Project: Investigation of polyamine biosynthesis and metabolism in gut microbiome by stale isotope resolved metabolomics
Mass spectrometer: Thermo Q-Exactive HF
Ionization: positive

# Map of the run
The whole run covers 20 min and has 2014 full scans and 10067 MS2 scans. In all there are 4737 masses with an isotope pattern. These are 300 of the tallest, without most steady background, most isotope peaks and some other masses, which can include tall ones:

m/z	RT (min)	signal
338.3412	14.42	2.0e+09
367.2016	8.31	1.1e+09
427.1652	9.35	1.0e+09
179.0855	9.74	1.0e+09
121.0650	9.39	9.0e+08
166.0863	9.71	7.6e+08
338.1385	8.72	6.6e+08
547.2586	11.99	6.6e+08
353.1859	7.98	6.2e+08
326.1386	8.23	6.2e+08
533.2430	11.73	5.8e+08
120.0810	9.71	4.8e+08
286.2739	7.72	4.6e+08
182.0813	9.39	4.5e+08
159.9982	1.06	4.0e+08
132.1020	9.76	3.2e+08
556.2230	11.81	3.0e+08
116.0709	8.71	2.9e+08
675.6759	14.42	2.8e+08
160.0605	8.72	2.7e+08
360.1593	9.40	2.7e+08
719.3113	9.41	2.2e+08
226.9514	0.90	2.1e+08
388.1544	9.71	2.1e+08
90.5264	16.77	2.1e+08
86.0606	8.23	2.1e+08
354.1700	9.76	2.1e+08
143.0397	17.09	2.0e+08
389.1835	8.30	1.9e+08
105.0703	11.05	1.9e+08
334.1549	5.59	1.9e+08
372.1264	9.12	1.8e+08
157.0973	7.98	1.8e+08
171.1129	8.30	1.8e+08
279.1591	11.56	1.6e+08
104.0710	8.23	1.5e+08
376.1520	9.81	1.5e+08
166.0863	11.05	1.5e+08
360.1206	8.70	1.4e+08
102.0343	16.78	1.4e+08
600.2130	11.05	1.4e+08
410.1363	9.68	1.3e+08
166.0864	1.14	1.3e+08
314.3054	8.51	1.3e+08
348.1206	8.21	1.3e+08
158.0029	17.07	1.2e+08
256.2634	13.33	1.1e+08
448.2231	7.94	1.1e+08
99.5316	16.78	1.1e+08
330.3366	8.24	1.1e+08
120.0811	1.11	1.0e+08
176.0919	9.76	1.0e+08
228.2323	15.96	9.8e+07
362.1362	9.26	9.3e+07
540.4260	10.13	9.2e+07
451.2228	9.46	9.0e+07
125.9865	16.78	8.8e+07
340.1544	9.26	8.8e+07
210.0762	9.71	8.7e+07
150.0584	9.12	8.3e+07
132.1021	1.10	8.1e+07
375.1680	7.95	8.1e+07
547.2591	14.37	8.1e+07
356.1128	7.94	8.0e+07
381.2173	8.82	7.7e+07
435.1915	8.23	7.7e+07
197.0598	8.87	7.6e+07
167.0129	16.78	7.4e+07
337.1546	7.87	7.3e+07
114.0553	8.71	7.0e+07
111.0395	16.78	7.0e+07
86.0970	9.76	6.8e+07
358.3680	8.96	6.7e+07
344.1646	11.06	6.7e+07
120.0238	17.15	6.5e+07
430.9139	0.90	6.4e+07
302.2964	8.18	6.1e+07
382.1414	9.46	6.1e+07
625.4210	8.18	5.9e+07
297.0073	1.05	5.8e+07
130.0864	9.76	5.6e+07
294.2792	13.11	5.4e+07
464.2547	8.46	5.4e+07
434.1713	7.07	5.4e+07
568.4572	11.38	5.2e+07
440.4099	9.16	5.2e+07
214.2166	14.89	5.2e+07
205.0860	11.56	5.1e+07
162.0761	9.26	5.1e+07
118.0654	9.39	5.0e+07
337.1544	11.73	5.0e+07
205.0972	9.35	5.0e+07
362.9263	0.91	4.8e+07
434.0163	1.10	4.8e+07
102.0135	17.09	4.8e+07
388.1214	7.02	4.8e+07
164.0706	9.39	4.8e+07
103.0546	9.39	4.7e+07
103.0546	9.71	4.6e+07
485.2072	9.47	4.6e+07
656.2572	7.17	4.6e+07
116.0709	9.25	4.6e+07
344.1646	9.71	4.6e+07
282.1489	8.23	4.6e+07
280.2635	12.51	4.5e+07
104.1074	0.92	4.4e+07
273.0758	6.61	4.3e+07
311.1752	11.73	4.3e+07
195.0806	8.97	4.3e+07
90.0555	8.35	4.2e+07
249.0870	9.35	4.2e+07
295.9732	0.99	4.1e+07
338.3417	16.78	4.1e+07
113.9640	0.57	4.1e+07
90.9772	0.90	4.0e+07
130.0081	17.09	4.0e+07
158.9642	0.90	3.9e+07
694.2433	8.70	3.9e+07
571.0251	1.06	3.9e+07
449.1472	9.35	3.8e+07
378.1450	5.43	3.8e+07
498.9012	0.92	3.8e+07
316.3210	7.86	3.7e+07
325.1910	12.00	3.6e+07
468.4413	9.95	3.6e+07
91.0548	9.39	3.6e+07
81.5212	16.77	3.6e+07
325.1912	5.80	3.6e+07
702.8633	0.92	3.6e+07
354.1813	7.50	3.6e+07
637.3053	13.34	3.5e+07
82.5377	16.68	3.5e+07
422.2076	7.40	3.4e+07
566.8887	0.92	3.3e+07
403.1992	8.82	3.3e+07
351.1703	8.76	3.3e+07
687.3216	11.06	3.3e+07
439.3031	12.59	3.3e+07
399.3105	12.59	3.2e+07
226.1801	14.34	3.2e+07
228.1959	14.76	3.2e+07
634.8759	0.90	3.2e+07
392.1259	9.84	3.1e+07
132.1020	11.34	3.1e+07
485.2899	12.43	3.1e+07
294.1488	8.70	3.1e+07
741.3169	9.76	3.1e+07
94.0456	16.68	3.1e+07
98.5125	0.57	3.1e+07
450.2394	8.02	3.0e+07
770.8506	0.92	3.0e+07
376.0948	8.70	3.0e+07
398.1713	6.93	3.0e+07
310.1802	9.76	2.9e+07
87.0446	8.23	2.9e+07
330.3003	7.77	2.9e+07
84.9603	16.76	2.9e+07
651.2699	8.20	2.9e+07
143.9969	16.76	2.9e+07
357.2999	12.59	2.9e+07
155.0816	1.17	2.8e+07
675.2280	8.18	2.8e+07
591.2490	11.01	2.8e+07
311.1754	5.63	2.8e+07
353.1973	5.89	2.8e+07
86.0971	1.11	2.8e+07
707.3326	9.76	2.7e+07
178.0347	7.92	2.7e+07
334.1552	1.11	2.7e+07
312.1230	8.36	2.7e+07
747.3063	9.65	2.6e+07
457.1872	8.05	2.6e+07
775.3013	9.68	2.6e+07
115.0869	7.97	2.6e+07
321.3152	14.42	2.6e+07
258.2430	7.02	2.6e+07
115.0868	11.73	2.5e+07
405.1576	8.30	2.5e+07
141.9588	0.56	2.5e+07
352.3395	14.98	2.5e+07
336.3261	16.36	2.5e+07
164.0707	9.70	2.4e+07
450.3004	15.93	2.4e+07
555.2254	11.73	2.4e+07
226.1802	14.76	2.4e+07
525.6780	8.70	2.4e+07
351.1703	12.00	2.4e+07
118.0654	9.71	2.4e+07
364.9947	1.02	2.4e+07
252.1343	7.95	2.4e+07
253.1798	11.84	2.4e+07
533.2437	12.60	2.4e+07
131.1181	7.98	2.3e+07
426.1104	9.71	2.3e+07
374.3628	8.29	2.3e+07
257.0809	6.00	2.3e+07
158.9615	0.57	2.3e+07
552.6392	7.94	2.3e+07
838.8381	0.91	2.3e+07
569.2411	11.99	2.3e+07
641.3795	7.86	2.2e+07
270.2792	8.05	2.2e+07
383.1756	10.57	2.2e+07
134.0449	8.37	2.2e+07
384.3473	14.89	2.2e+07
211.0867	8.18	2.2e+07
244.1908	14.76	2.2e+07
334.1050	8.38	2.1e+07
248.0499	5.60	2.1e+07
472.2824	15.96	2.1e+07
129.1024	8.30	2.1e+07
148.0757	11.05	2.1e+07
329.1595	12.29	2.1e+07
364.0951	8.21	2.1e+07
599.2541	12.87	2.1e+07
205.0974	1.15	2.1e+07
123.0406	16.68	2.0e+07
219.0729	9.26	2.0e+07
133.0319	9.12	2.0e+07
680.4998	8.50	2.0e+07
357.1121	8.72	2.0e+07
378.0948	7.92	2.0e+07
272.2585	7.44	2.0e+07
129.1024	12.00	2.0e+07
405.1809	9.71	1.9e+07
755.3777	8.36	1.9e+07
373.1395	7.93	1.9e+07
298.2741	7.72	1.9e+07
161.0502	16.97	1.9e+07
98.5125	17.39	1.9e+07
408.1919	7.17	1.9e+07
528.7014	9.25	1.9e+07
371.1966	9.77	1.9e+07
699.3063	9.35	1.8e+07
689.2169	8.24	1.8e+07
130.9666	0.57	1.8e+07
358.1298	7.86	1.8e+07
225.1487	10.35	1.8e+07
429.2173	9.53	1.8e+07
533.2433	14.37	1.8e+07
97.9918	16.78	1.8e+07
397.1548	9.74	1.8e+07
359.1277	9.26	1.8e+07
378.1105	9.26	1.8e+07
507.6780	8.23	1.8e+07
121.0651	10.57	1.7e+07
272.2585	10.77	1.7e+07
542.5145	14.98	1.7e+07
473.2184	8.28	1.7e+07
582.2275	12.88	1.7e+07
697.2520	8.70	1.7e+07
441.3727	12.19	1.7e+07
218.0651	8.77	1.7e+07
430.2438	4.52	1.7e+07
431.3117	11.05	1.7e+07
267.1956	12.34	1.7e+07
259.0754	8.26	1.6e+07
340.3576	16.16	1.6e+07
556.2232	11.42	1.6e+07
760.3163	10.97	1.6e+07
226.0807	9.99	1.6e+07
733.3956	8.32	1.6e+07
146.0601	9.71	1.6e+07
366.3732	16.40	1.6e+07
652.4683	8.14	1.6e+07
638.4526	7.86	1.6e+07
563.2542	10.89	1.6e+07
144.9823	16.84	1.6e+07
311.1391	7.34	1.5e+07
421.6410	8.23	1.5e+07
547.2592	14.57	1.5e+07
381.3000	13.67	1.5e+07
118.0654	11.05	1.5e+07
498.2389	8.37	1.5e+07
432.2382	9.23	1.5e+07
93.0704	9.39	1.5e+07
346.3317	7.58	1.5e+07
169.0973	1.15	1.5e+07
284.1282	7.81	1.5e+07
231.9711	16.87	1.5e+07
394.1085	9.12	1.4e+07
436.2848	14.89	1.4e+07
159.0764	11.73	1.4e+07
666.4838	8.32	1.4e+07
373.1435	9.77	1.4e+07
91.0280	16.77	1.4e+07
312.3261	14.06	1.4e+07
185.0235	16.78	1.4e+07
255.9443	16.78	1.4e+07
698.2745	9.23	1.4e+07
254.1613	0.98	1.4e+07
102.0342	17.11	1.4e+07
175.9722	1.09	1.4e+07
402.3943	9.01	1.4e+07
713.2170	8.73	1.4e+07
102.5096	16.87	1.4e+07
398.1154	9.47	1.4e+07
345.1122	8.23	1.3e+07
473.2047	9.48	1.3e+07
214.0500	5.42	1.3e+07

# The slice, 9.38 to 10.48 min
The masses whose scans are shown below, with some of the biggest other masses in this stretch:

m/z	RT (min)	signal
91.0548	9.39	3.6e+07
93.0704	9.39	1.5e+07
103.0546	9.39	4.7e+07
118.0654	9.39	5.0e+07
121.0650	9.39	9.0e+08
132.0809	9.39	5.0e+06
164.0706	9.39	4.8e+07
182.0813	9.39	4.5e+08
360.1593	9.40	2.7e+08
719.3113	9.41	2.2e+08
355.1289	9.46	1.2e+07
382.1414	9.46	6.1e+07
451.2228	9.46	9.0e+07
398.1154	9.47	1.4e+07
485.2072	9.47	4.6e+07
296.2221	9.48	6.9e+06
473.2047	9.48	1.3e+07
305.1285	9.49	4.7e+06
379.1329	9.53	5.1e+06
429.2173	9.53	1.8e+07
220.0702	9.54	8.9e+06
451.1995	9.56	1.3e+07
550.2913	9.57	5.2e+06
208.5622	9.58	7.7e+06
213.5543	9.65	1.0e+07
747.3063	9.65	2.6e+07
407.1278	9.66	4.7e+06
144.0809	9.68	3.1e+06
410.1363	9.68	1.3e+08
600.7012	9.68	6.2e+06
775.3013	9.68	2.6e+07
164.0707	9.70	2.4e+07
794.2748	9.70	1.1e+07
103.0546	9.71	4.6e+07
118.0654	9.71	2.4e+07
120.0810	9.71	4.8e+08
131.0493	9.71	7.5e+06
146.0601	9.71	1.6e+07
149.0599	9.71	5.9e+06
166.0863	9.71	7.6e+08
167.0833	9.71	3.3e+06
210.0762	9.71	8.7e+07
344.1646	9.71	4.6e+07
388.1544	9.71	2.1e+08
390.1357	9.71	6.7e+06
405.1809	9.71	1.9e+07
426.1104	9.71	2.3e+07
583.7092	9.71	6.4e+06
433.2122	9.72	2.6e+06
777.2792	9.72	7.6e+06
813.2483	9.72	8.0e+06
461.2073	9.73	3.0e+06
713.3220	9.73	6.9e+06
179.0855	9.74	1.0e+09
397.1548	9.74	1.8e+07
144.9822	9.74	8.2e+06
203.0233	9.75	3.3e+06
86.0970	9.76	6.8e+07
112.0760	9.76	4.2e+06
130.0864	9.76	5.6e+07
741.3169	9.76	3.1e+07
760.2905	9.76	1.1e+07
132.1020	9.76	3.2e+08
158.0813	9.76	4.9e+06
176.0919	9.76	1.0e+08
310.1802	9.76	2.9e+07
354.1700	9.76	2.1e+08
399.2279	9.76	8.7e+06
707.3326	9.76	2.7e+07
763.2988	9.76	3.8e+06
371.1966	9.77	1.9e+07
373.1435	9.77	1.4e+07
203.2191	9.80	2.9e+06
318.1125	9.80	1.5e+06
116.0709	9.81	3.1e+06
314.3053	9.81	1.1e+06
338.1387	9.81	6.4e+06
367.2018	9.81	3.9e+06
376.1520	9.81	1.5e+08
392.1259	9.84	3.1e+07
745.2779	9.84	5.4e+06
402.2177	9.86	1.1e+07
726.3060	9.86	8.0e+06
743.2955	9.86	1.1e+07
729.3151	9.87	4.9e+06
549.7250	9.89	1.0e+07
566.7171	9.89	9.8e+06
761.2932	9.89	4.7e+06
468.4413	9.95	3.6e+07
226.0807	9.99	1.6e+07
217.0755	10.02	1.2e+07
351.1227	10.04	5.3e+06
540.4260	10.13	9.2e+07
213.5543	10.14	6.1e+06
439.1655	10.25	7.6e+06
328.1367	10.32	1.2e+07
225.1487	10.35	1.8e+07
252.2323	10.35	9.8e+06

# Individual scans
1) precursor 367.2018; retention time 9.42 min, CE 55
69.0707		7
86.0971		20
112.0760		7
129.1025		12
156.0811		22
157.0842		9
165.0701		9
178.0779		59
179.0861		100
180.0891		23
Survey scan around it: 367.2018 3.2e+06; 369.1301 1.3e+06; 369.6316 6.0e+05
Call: Ion C22H27N2O3+, likely [M+H]+ of C22H26N2O3; structure open. Likely class: Fluorenes.
Peaks:
  69.0707 = C5H9+
  86.0971 = C5H12N+
  112.0760 = C6H10NO+
  129.1025 = C6H13N2O+
  156.0811 = C11H10N+
  165.0701 = C13H9+
  178.0779 = C14H10+•
  179.0861 = C14H11+
Ranked candidates for C22H26N2O3 [M+H]+:
  CC(=O)NCCCCCNC(=O)OCC1c2ccccc2-c2ccccc21 (in silico) 22%
  not listed 78%

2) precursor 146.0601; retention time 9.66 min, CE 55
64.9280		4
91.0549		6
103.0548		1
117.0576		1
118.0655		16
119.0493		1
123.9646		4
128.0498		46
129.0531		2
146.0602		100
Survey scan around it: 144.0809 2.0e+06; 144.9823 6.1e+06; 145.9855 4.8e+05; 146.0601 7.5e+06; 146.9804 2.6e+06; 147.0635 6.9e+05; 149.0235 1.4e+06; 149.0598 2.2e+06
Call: The ion is C9H8NO+. May be an in-source fragment.
Peaks:
  91.0549 = C7H7+ loss of C2HNO
  118.0655 = C8H8N+ loss of CO
  128.0498 = C9H6N+ loss of H2O
  146.0602 = C9H8NO+ precursor

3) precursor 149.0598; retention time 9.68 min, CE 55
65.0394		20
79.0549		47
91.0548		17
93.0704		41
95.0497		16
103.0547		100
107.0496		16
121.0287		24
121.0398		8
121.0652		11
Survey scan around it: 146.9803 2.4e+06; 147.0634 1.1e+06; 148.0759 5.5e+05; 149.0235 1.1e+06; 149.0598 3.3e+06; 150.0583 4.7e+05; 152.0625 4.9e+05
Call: The ion is C9H9O2+.
Peaks:
  65.0394 = C5H5+ loss of C4H4O2
  79.0549 = C6H7+ loss of C3H2O2
  91.0548 = C7H7+ loss of C2H2O2
  93.0704 = C7H9+ loss of C2O2
  95.0497 = C6H7O+ loss of C3H2O
  103.0547 = C8H7+ loss of CH2O2
  107.0496 = C7H7O+ loss of C2H2O
  121.0287 = C7H5O2+ loss of C2H4
  121.0652 = C8H9O+ loss of CO

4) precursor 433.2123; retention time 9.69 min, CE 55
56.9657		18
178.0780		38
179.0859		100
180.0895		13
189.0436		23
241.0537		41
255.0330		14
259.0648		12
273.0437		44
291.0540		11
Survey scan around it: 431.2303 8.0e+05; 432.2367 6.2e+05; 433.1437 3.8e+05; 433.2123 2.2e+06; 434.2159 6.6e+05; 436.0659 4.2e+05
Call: The ion is C26H29N2O4+. Another ion of the same compound would help confirm this.
Peaks:
  178.0780 = C14H10+•
  179.0859 = C14H11+
  189.0436 = C10H7NO3+•
  259.0648 = C17H9NO2+•
  291.0540 = C17H9NO4+•

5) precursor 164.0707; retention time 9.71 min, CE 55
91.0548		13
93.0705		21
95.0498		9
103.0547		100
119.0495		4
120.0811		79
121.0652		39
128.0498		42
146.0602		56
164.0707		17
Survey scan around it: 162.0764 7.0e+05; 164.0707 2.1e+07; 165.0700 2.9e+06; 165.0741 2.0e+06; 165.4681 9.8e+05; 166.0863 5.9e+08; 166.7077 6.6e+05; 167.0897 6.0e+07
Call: The ion is C9H10NO2+.
Peaks:
  91.0548 = C7H7+ loss of C2H3NO2
  93.0705 = C7H9+ loss of C2HNO2
  95.0498 = C6H7O+ loss of C3H3NO
  103.0547 = C8H7+ loss of CH3NO2
  119.0495 = C8H7O+ loss of CH3NO
  120.0811 = C8H10N+ loss of CO2
  121.0652 = C8H9O+ loss of HNCO
  128.0498 = C9H6N+ loss of 2 H2O
  146.0602 = C9H8NO+ loss of H2O
  164.0707 = C9H10NO2+ precursor
Ranked candidates for C9H9NO2 [M+H]+:
  4-phenyl-1,3-oxazolidin-2-one, O=C1NC(c2ccccc2)CO1 49%
  2-isocyanato-2-phenylethanol, O=C=NC(CO)c1ccccc1 4%
  5-phenyl-1,3-oxazolidin-2-one, O=C1NCC(c2ccccc2)O1 3%
  not listed 44%

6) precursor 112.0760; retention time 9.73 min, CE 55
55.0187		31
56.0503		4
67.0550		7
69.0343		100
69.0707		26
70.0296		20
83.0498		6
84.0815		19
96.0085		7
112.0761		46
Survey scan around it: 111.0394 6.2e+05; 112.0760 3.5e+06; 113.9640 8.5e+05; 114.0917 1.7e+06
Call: The ion is C6H10NO+.
Peaks:
  55.0187 = C3H3O+ loss of C3H7N
  56.0503 = C3H6N+ loss of C3H4O
  67.0550 = C5H7+ loss of CH3NO
  69.0343 = C4H5O+ loss of C2H5N
  69.0707 = C5H9+ loss of HNCO
  70.0296 = C3H4NO+ loss of C3H6
  83.0498 = C5H7O+ loss of CH3N
  84.0815 = C5H10N+ loss of CO
  112.0761 = C6H10NO+ precursor
Ranked candidates for C6H9NO [M+H]+:
  N-Vinyl-2-pyrrolidone, C=CN1CCCC1=O 12%
  not listed 88%

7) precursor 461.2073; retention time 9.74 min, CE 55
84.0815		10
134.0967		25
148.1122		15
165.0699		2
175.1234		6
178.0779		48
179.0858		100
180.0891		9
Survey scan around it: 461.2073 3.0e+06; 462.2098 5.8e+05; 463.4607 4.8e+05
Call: The ion is C27H29N2O5+. Likely class: Fluorenes.
Peaks:
  84.0815 = C5H10N+
  134.0967 = C9H12N+
  148.1122 = C10H14N+
  175.1234 = C11H15N2+
  178.0779 = C14H10+•
  179.0858 = C14H11+

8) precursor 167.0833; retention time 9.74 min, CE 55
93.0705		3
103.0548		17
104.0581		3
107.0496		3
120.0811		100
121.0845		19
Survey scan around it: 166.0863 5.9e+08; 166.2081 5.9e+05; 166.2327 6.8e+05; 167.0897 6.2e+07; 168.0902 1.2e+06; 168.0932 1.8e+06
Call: Fragments with one fitting formula: 120.0811 C8H10N+, 103.0548 C8H7+. The spectrum may be mixed.

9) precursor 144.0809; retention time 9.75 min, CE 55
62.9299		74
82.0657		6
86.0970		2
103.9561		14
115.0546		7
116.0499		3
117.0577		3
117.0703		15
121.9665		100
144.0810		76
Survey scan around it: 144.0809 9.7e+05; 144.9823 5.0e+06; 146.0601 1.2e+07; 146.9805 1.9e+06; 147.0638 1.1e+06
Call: The ion is C10H10N+. This scan alone may not settle the call. Some main peaks are unassigned, so the spectrum may be mixed.

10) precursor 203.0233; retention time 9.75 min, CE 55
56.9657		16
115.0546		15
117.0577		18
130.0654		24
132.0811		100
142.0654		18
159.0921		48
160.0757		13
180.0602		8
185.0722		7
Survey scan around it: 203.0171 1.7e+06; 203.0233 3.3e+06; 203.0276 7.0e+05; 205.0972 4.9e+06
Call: Mass differences fit C6H10O4 to 56.9657.

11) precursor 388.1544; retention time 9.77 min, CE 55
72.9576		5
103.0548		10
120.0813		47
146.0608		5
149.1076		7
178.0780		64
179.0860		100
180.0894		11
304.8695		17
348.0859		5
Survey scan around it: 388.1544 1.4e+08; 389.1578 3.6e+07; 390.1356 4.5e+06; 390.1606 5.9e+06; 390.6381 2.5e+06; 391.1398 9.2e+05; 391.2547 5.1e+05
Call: Ion C24H22NO4+, likely [M+H]+ of C24H21NO4; structure open.
Peaks:
  103.0548 = C8H7+
  120.0813 = C8H10N+
  146.0608 = C9H8NO+
  178.0780 = C14H10+•
  179.0860 = C14H11+
Ranked candidates for C24H21NO4 [M+H]+:
  Fmoc-phenylalanine, O=C(NC(Cc1ccccc1)C(=O)O)OCC1c2ccccc2-c2ccccc21 50%
  CN(C(=O)OCC1c2ccccc2-c2ccccc21)C(C(=O)O)c1ccccc1 5%
  O=C(NCC(C(=O)O)c1ccccc1)OCC1c2ccccc2-c2ccccc21 5%
  not listed 40%

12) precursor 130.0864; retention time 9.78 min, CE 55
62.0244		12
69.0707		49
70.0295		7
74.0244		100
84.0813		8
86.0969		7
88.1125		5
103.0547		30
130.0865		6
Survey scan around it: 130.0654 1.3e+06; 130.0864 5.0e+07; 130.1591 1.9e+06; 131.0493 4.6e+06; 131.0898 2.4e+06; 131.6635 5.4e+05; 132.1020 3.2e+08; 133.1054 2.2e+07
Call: Ion C6H12NO2+, likely [M+H]+ of C6H11NO2; structure open.
Peaks:
  62.0244 = CH4NO2+ loss of C5H8
  69.0707 = C5H9+ loss of CH3NO2
  70.0295 = C3H4NO+ loss of C3H8O
  74.0244 = C2H4NO2+ loss of C4H8
  84.0813 = C5H10N+ loss of CH2O2
  86.0969 = C5H12N+ loss of CO2
  130.0865 = C6H12NO2+ precursor
Ranked candidates for C6H11NO2 [M+H]+:
  pent-1-enylcarbamic acid, CCCC=CNC(=O)O 11%
  not listed 89%

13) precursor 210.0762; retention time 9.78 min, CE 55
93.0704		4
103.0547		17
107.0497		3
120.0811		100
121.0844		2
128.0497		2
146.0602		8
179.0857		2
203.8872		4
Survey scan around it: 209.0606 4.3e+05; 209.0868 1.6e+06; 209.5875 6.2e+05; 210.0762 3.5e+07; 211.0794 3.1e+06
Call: The ion is C10H12NO4+. Likely class: Carboxylic acids and derivatives.
Peaks:
  103.0547 = C8H7+
  120.0811 = C8H10N+ loss of C2H2O4
  146.0602 = C9H8NO+ loss of CH2O2 + H2O

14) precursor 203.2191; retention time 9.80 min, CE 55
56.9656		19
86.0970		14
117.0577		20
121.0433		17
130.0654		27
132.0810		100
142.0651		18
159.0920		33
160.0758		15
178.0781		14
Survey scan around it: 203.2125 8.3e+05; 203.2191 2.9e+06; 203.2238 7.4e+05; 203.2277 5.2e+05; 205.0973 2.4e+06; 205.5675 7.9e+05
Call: No confident match or formula.

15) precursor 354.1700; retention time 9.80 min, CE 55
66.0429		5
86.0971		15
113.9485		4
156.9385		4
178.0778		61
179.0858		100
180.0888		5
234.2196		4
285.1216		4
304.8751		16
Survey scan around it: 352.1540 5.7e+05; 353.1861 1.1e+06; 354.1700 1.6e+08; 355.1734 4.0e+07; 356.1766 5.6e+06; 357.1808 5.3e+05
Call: The ion is C21H24NO4+. Another ion of the same compound would help confirm this.
Peaks:
  86.0971 = C5H12N+
  178.0778 = C14H10+•
  179.0858 = C14H11+

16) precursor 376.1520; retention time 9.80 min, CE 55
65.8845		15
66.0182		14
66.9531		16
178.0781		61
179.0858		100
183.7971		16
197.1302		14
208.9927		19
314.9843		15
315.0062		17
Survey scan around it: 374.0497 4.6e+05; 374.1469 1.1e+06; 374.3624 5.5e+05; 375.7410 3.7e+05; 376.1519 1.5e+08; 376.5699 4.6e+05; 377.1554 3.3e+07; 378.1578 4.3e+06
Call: Comes out with scan 15, and together they fit one molecule, C21H23NO4, as [M+H]+ there and [M+Na]+ here. That would make the ion C21H23NNaO4+.
Peaks:
  178.0781 = C14H10+•
  179.0858 = C14H11+

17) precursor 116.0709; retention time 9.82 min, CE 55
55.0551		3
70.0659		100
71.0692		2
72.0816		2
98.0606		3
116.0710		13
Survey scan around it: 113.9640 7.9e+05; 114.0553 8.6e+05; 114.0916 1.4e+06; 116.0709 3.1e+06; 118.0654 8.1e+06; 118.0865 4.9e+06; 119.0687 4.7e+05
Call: The ion is C5H10NO2+. Likely class: Carboxylic acids and derivatives.
Peaks:
  70.0659 = C4H8N+ loss of CH2O2
  116.0710 = C5H10NO2+ precursor

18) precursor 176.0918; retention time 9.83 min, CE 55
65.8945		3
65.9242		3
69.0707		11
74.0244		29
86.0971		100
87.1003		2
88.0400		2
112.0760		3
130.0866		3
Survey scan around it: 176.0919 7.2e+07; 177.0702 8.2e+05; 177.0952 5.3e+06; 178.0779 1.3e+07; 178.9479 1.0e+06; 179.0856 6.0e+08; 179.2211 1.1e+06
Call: Ion C7H14NO4+, likely [M+H]+ of C7H13NO4; structure open. Likely class: Carboxylic acids and derivatives.
Peaks:
  69.0707 = C5H9+
  74.0244 = C2H4NO2+
  86.0971 = C5H12N+ loss of C2H2O4
Ranked candidates for C7H13NO4 [M+H]+:
  2-(carboxyamino)-4-methylpentanoic acid, CC(C)CC(NC(=O)O)C(=O)O (in silico) 15%
  5,5-dihydroxy-4-(2-methylpropyl)-1,3-oxazolidin-2-one, CC(C)CC1NC(=O)OC1(O)O 3%
  not listed 82%

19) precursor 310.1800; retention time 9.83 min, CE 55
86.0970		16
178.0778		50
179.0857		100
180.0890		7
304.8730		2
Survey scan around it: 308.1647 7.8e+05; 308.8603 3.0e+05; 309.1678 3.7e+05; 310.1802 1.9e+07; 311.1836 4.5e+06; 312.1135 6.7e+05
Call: The ion is C20H24NO2+.
Peaks:
  86.0970 = C5H12N+
  178.0778 = C14H10+•
  179.0857 = C14H11+

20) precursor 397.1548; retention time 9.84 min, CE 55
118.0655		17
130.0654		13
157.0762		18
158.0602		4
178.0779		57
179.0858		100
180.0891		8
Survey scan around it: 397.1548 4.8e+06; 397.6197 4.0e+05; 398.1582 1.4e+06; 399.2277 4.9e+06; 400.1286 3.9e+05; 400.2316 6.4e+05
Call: Ion C25H21N2O3+, likely [M+H]+ of C25H20N2O3; structure open. Likely class: Fluorenes.
Peaks:
  118.0655 = C8H8N+
  130.0654 = C9H8N+
  157.0762 = C10H9N2+
  158.0602 = C10H8NO+
  178.0779 = C14H10+•
  179.0858 = C14H11+
Ranked candidates for C25H20N2O3 [M+H]+:
  O=C(NCC(=O)c1c[nH]c2ccccc12)OCC1c2ccccc2-c2ccccc21 (in silico) 19%
  not listed 81%

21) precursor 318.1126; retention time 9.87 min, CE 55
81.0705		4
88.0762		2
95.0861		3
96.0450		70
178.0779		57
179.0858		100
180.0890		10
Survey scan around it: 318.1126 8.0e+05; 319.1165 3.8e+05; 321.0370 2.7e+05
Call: Ion C20H16NO3+, likely [M+H]+ of C20H15NO3; structure open. Likely class: Fluorenes.
Peaks:
  96.0450 = C5H6NO+
  178.0779 = C14H10+•
  179.0858 = C14H11+

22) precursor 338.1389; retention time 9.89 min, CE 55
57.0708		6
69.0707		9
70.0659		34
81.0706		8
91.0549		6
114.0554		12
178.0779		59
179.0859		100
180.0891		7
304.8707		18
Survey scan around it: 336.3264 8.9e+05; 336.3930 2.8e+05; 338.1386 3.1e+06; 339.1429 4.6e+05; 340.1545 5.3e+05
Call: The ion is C20H20NO4+. Likely class: Fluorenes.
Peaks:
  57.0708 = C4H9+
  69.0707 = C5H9+
  70.0659 = C4H8N+
  81.0706 = C6H9+
  91.0549 = C7H7+
  114.0554 = C5H8NO2+
  178.0779 = C14H10+•
  179.0859 = C14H11+

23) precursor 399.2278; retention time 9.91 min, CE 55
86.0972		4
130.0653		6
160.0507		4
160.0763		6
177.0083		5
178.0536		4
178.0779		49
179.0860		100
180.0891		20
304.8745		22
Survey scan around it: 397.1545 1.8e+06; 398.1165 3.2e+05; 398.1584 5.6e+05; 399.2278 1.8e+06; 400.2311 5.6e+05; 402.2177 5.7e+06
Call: Ion C23H31N2O4+, likely [M+H]+ of C23H30N2O4; structure open.
Peaks:
  130.0653 = C9H8N+
  160.0763 = C10H10NO+
  178.0779 = C14H10+•
  179.0860 = C14H11+
Ranked candidates for C23H27NO4 [M+NH4]+:
  O=C(O)CCCCCCCNC(=O)OCC1c2ccccc2-c2ccccc21 10%
  2-(9H-fluoren-9-ylmethoxycarbonylamino)octanoic acid, CCCCCCC(NC(=O)OCC1c2ccccc2-c2ccccc21)C(=O)O 6%
  CCC(C)C(C(=O)O)N(CC)C(=O)OCC1c2ccccc2-c2ccccc21 6%
  not listed 78%

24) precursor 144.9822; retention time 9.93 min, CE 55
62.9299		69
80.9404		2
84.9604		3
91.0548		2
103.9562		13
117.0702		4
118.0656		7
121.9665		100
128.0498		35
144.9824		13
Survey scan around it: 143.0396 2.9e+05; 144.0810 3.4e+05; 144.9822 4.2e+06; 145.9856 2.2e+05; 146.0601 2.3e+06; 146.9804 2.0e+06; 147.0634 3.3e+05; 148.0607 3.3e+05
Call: Likely inorganic or metal-containing ion.

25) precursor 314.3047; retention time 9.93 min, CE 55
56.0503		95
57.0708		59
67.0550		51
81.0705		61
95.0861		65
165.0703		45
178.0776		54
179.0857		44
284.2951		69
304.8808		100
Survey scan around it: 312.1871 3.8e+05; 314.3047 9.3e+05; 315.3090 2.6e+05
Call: Ion formula probably C19H40NO2+. This scan alone may not settle the call.
Peaks:
  56.0503 = C3H6N+
  57.0708 = C4H9+
  67.0550 = C5H7+
  81.0705 = C6H9+
  95.0861 = C7H11+
Ranked candidates for C19H39NO2 [M+H]+:
  N-(hydroxymethyl)octadecanamide, CCCCCCCCCCCCCCCCCC(=O)NCO 9%
  4-pentadecyl-1,3-dioxan-5-amine, CCCCCCCCCCCCCCCC1OCOCC1N 4%
  not listed 87%

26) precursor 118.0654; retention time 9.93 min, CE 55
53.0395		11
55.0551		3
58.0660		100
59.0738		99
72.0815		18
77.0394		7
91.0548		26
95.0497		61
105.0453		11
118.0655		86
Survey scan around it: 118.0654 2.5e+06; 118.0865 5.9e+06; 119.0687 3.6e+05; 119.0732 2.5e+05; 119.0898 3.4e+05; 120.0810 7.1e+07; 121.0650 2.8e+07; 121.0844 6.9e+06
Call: Elutes with scan 20, which has this ion among its fragments, so it may be a piece broken off in the ion source. From this scan alone: The ion is C8H8N+. The spectrum may be mixed.

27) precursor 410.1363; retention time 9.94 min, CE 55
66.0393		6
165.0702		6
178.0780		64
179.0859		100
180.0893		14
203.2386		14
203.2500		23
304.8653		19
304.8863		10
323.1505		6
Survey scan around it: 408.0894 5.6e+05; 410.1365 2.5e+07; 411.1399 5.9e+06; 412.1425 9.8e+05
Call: Comes out with scan 11, and together they fit one molecule, C24H21NO4, as [M+H]+ there and [M+Na]+ here. [M+Na]+ of C24H21NO4; best candidate, uncertain: Fmoc-phenylalanine, O=C(NC(Cc1ccccc1)C(=O)O)OCC1c2ccccc2-c2ccccc21. Another ion of the same compound would help confirm this.
Peaks:
  165.0702 = C13H9+
  178.0780 = C14H10+•
  179.0859 = C14H11+

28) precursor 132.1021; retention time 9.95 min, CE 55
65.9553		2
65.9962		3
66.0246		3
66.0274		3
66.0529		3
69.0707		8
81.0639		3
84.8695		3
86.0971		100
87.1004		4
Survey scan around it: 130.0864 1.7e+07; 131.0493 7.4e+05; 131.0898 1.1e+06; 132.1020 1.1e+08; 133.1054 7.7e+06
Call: Tentatively Leucine, CC(C)CC(N)C(=O)O or a related isomer (C6H13NO2, [M+H]+). Likely class: Carboxylic acids and derivatives. This scan alone may not settle the call.
Peaks:
  69.0707 = C5H9+ loss of CH5NO2
  86.0971 = C5H12N+ loss of CH2O2

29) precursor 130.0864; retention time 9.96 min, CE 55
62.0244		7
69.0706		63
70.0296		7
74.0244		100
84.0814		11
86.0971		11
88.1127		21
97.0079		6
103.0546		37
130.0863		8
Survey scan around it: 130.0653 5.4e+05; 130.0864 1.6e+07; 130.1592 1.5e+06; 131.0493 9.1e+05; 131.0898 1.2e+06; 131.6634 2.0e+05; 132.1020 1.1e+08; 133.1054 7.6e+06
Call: Ion C6H12NO2+, likely [M+H]+ of C6H11NO2; structure open.
Peaks:
  62.0244 = CH4NO2+ loss of C5H8
  69.0706 = C5H9+ loss of CH3NO2
  70.0296 = C3H4NO+ loss of C3H8O
  74.0244 = C2H4NO2+ loss of C4H8
  84.0814 = C5H10N+ loss of CH2O2
  86.0971 = C5H12N+ loss of CO2
  130.0863 = C6H12NO2+ precursor
Ranked candidates for C6H11NO2 [M+H]+:
  pent-1-enylcarbamic acid, CCCC=CNC(=O)O 11%
  not listed 89%

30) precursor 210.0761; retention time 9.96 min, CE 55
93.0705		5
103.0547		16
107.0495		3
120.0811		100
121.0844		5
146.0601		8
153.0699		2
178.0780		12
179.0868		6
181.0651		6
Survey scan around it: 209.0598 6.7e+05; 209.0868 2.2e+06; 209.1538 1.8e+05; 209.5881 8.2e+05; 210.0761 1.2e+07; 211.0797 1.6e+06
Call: Likely 2-(carboxyamino)-3-phenylpropanoic acid, O=C(O)NC(Cc1ccccc1)C(=O)O (C10H11NO4, [M+H]+). Likely class: Carboxylic acids and derivatives.
Peaks:
  93.0705 = C7H9+ from *Cc1ccccc1
  103.0547 = C8H7+
  120.0811 = C8H10N+ phenylalanine immonium
  146.0601 = C9H8NO+ loss of CH2O2 + H2O
Ranked candidates for C10H11NO4 [M+H]+:
  2-(carboxyamino)-3-phenylpropanoic acid, O=C(O)NC(Cc1ccccc1)C(=O)O 74%
  not listed 26%

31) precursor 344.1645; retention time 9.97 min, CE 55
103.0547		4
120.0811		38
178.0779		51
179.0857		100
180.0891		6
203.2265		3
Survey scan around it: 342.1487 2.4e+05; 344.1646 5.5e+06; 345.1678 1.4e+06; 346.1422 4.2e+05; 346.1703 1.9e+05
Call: Ion C23H22NO2+, likely [M+H]+ of C23H21NO2; structure open.
Peaks:
  120.0811 = C8H10N+
  178.0779 = C14H10+•
  179.0857 = C14H11+
Ranked candidates for C23H21NO2 [M+H]+:
  9H-fluoren-9-ylmethyl (2S)-2-amino-3-phenylpropanoate, NC(Cc1ccccc1)C(=O)OCC1c2ccccc2-c2ccccc21 48%
  2-(9H-fluoren-9-ylmethylamino)-3-phenylpropanoic acid, O=C(O)C(Cc1ccccc1)NCC1c2ccccc2-c2ccccc21 16%
  not listed 36%

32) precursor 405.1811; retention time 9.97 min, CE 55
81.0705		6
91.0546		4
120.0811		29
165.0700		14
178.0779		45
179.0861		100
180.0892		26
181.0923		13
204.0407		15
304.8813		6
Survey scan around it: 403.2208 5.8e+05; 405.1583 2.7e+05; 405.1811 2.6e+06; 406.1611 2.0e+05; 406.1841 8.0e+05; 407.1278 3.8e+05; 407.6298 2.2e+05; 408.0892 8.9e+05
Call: Comes out with scan 27, and together they fit one molecule, C24H21NO4, as [M+Na]+ there and [M+NH4]+ here. [M+NH4]+ of C24H21NO4; best candidate, uncertain: Fmoc-phenylalanine, O=C(NC(Cc1ccccc1)C(=O)O)OCC1c2ccccc2-c2ccccc21.
Peaks:
  81.0705 = C6H9+
  120.0811 = C8H10N+
  165.0700 = C13H9+
  178.0779 = C14H10+•
  179.0861 = C14H11+
Ranked candidates for C24H21NO4 [M+NH4]+:
  Fmoc-phenylalanine, O=C(NC(Cc1ccccc1)C(=O)O)OCC1c2ccccc2-c2ccccc21 66%
  not listed 34%

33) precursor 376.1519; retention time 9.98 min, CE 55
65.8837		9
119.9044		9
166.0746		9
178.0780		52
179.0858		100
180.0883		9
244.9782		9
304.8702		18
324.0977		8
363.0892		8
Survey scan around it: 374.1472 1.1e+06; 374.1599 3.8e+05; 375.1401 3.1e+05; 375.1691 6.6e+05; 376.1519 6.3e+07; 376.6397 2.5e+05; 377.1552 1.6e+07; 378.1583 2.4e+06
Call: Elutes with scan 15, and together they fit one molecule, C21H23NO4, as [M+H]+ there and [M+Na]+ here. That would make the ion C21H23NNaO4+.
Peaks:
  178.0780 = C14H10+•
  179.0858 = C14H11+

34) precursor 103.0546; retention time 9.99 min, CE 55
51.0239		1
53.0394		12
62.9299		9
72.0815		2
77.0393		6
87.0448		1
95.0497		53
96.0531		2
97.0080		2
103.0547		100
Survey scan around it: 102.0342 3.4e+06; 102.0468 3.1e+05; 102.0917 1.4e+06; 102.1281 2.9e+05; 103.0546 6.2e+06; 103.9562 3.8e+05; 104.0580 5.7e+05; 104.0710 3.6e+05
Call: Appears at about the same time as scan 30, which has this ion among its fragments, so it may be a piece broken off in the ion source. Going by this scan only: The ion is C8H7+. May be an in-source fragment.

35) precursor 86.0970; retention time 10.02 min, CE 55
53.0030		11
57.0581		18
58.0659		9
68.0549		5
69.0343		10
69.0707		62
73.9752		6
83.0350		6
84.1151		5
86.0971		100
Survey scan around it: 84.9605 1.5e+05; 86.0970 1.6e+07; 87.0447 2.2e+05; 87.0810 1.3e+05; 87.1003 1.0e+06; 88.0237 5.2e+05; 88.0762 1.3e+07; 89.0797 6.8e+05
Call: Elutes with scan 28, whose fragments include this mass, so it may be a piece broken off in the ion source. From this scan alone: Mass differences fit NH3 to 69.0707, C2H4 to 58.0659. Fragments with one fitting formula: 69.0707 C5H9+, 58.0659 C3H8N+.

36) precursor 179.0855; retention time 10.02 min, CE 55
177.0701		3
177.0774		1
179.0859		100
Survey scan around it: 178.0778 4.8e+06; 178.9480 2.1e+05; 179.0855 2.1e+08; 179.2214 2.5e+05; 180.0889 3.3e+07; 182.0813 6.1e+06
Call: The ion is C14H11+.

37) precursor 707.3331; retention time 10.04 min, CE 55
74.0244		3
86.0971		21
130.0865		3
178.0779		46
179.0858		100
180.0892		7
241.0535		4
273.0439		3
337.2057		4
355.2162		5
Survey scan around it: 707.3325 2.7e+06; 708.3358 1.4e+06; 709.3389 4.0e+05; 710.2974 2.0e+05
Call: Comes out with scan 33, and the two masses fit one molecule, C21H23NO4, as [M+Na]+ there and [2M+H]+ here. So this ion is probably C42H47N2O8+.
Peaks:
  86.0971 = C5H12N+
  178.0779 = C14H10+•
  179.0858 = C14H11+

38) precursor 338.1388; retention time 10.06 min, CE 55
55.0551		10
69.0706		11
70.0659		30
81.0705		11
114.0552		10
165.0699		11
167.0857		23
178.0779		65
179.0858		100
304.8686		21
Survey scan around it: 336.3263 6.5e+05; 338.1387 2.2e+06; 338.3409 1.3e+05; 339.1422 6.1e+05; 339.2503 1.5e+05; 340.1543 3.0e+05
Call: The ion is C20H20NO4+. Likely class: Fluorenes.
Peaks:
  55.0551 = C4H7+
  69.0706 = C5H9+
  70.0659 = C4H8N+
  81.0705 = C6H9+
  114.0552 = C5H8NO2+
  165.0699 = C13H9+
  167.0857 = C13H11+
  178.0779 = C14H10+•
  179.0858 = C14H11+

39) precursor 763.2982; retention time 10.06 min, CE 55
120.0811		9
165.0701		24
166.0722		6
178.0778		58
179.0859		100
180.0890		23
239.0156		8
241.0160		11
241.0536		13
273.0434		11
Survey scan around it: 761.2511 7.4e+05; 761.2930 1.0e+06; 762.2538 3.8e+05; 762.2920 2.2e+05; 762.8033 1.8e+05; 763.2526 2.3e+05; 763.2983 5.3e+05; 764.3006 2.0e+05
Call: Fragments with one fitting formula: 120.0811 C8H10N+.

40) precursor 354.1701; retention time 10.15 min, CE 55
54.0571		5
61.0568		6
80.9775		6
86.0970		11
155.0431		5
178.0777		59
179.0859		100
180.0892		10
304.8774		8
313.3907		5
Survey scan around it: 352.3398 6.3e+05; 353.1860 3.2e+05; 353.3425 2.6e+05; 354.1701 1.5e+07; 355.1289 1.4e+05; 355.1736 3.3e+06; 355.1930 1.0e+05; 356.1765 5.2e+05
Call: Elutes with scan 33, and together they fit one molecule, C21H23NO4, as [M+Na]+ there and [M+H]+ here. That would make the ion C21H24NO4+.
Peaks:
  86.0970 = C5H12N+
  178.0777 = C14H10+•
  179.0859 = C14H11+

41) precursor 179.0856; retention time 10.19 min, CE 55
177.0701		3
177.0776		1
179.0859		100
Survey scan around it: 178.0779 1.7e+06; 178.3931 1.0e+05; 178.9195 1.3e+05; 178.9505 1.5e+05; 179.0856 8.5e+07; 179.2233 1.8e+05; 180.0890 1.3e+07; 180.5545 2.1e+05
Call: The ion is C14H11+.

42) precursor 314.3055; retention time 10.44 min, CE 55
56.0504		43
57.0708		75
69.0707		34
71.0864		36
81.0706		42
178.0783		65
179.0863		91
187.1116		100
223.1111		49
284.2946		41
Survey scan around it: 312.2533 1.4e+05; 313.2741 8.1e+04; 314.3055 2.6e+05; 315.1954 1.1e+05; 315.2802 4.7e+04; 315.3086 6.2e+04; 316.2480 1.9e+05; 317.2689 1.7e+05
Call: Ion formula probably C19H40NO2+. This scan alone may not settle the call.

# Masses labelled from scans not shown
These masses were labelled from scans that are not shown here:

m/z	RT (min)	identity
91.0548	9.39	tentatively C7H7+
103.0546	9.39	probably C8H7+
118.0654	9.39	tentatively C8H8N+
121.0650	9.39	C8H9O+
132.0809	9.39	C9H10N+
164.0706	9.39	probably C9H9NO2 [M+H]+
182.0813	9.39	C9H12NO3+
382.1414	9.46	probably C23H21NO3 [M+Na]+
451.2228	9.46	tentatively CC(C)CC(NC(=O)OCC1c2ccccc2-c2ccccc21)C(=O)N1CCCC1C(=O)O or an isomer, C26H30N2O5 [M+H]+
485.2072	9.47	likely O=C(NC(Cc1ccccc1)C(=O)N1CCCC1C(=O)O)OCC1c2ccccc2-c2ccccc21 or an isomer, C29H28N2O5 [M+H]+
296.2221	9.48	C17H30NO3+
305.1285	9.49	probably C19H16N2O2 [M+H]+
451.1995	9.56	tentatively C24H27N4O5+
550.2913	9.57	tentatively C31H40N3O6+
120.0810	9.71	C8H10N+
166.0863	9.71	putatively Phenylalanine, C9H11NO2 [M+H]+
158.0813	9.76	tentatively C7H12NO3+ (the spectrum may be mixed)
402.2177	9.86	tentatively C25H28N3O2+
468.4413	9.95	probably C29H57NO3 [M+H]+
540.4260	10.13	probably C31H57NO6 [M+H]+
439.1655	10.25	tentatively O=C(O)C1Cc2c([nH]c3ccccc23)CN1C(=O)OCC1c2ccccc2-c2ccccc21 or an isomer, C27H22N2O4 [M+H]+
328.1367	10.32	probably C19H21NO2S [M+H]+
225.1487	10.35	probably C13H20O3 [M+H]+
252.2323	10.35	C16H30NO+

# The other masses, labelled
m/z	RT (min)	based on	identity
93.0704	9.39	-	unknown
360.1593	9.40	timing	probably [M+H]+ of the molecule that gives 382.1414 (C23H21NO3)
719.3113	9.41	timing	probably [2M+H]+ of the molecule that gives 382.1414 (C23H21NO3)
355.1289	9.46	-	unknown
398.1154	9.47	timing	probably [M+K]+ of the molecule that gives 382.1414 (C23H21NO3)
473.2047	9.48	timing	probably [M+Na]+ of the molecule that gives 451.2228 (C26H30N2O5)
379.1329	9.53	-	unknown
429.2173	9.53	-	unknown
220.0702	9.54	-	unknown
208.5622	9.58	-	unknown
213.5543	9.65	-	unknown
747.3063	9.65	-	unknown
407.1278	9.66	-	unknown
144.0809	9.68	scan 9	probably C10H10N+ (the spectrum may be mixed)
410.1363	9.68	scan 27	tentatively Fmoc-phenylalanine, C24H21NO4 [M+Na]+
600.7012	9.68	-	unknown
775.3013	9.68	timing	probably [2M+H]+ of the molecule that gives 410.1363 (tentatively Fmoc-phenylalanine)
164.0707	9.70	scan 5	C9H10NO2+
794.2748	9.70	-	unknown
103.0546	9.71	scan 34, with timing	C8H7+, probably an in-source fragment of the molecule that gives 210.0762 (likely 2-(carboxyamino)-3-phenylpropanoic acid)
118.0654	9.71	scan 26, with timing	C8H8N+, probably an in-source fragment of the molecule that gives 397.1548 (C25H20N2O3)
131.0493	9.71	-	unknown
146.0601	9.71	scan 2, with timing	C9H8NO+, probably an in-source fragment of the molecule that gives 164.0707 (C9H10NO2+)
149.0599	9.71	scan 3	C9H9O2+
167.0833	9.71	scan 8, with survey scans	probably an isotope peak of 166.0863
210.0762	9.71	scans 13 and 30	likely 2-(carboxyamino)-3-phenylpropanoic acid, C10H11NO4 [M+H]+
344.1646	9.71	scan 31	probably C23H21NO2 [M+H]+
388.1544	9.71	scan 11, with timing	probably [M+H]+ of the molecule that gives 410.1363 (tentatively Fmoc-phenylalanine)
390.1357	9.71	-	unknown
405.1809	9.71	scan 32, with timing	probably [M+NH4]+ of the molecule that gives 410.1363 (tentatively Fmoc-phenylalanine)
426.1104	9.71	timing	probably [M+K]+ of the molecule that gives 410.1363 (tentatively Fmoc-phenylalanine)
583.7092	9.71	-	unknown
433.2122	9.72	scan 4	probably C26H29N2O4+
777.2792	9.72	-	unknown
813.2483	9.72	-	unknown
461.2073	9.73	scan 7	C27H29N2O5+
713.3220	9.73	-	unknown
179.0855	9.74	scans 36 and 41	probably C14H11+
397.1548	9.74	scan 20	probably C25H20N2O3 [M+H]+
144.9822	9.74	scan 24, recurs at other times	probably an inorganic or metal-containing ion (perhaps background, or a peak's tail)
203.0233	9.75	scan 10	unknown
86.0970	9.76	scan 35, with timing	probably an in-source fragment of the molecule that gives 132.1020 (tentatively Leucine or an isomer)
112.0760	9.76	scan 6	C6H10NO+
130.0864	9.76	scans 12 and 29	probably C6H11NO2 [M+H]+
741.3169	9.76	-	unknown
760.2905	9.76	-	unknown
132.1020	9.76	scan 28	tentatively Leucine or an isomer, C6H13NO2 [M+H]+
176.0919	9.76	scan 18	probably C7H13NO4 [M+H]+
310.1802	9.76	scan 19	C20H24NO2+
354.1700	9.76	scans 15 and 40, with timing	probably [M+H]+ of the molecule that gives 376.1520 (C21H23NO4)
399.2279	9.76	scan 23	probably C23H30N2O4 [M+H]+
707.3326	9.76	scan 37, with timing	probably [2M+H]+ of the molecule that gives 376.1520 (C21H23NO4)
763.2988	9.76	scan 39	unknown
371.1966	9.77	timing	probably [M+NH4]+ of the molecule that gives 376.1520 (C21H23NO4)
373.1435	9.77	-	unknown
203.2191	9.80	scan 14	unknown
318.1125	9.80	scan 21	probably C20H15NO3 [M+H]+
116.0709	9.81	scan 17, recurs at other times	C5H10NO2+ (perhaps background, or a peak's tail)
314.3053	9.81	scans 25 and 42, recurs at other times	tentatively C19H40NO2+ (perhaps background, or a peak's tail)
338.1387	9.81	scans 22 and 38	C20H20NO4+
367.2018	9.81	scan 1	probably C22H26N2O3 [M+H]+
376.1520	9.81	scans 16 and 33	probably C21H23NO4 [M+Na]+
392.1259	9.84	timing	probably [M+K]+ of the molecule that gives 376.1520 (C21H23NO4)
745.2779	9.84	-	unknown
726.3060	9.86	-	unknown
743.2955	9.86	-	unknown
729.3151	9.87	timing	probably [2M+Na]+ of the molecule that gives 376.1520 (C21H23NO4)
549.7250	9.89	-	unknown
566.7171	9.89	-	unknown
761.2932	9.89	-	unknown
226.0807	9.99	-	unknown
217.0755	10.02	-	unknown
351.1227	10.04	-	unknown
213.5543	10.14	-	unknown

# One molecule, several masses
- At 9.46 min, 2 masses probably come from one molecule, tentatively CC(C)CC(NC(=O)OCC1c2ccccc2-c2ccccc21)C(=O)N1CCCC1C(=O)O or an isomer (C26H30N2O5): 451.2228 [M+H]+ and 473.2047 [M+Na]+.
- At 9.46 min, 4 masses probably come from one molecule, C23H21NO3: 382.1414 [M+Na]+, 360.1593 [M+H]+, 398.1154 [M+K]+ and 719.3113 [2M+H]+.
- At 9.68 min, 5 masses probably come from one molecule, tentatively Fmoc-phenylalanine (C24H21NO4): 410.1363 [M+Na]+, 388.1544 [M+H]+, 405.1809 [M+NH4]+, 426.1104 [M+K]+ and 775.3013 [2M+H]+.
- At 9.71 min, 2 masses probably come from one molecule, likely 2-(carboxyamino)-3-phenylpropanoic acid (C10H11NO4): 210.0762 [M+H]+ and 103.0546 fragment.
- At 9.74 min, 2 masses probably come from one molecule, C25H20N2O3: 397.1548 [M+H]+ and 118.0654 fragment.
- At 9.76 min, 2 masses probably come from one molecule, tentatively Leucine or an isomer (C6H13NO2): 132.1020 [M+H]+ and 86.0970 fragment.
- At 9.81 min, 6 masses probably come from one molecule, C21H23NO4: 376.1520 [M+Na]+, 354.1700 [M+H]+, 371.1966 [M+NH4]+, 392.1259 [M+K]+, 707.3326 [2M+H]+ and 729.3151 [2M+Na]+.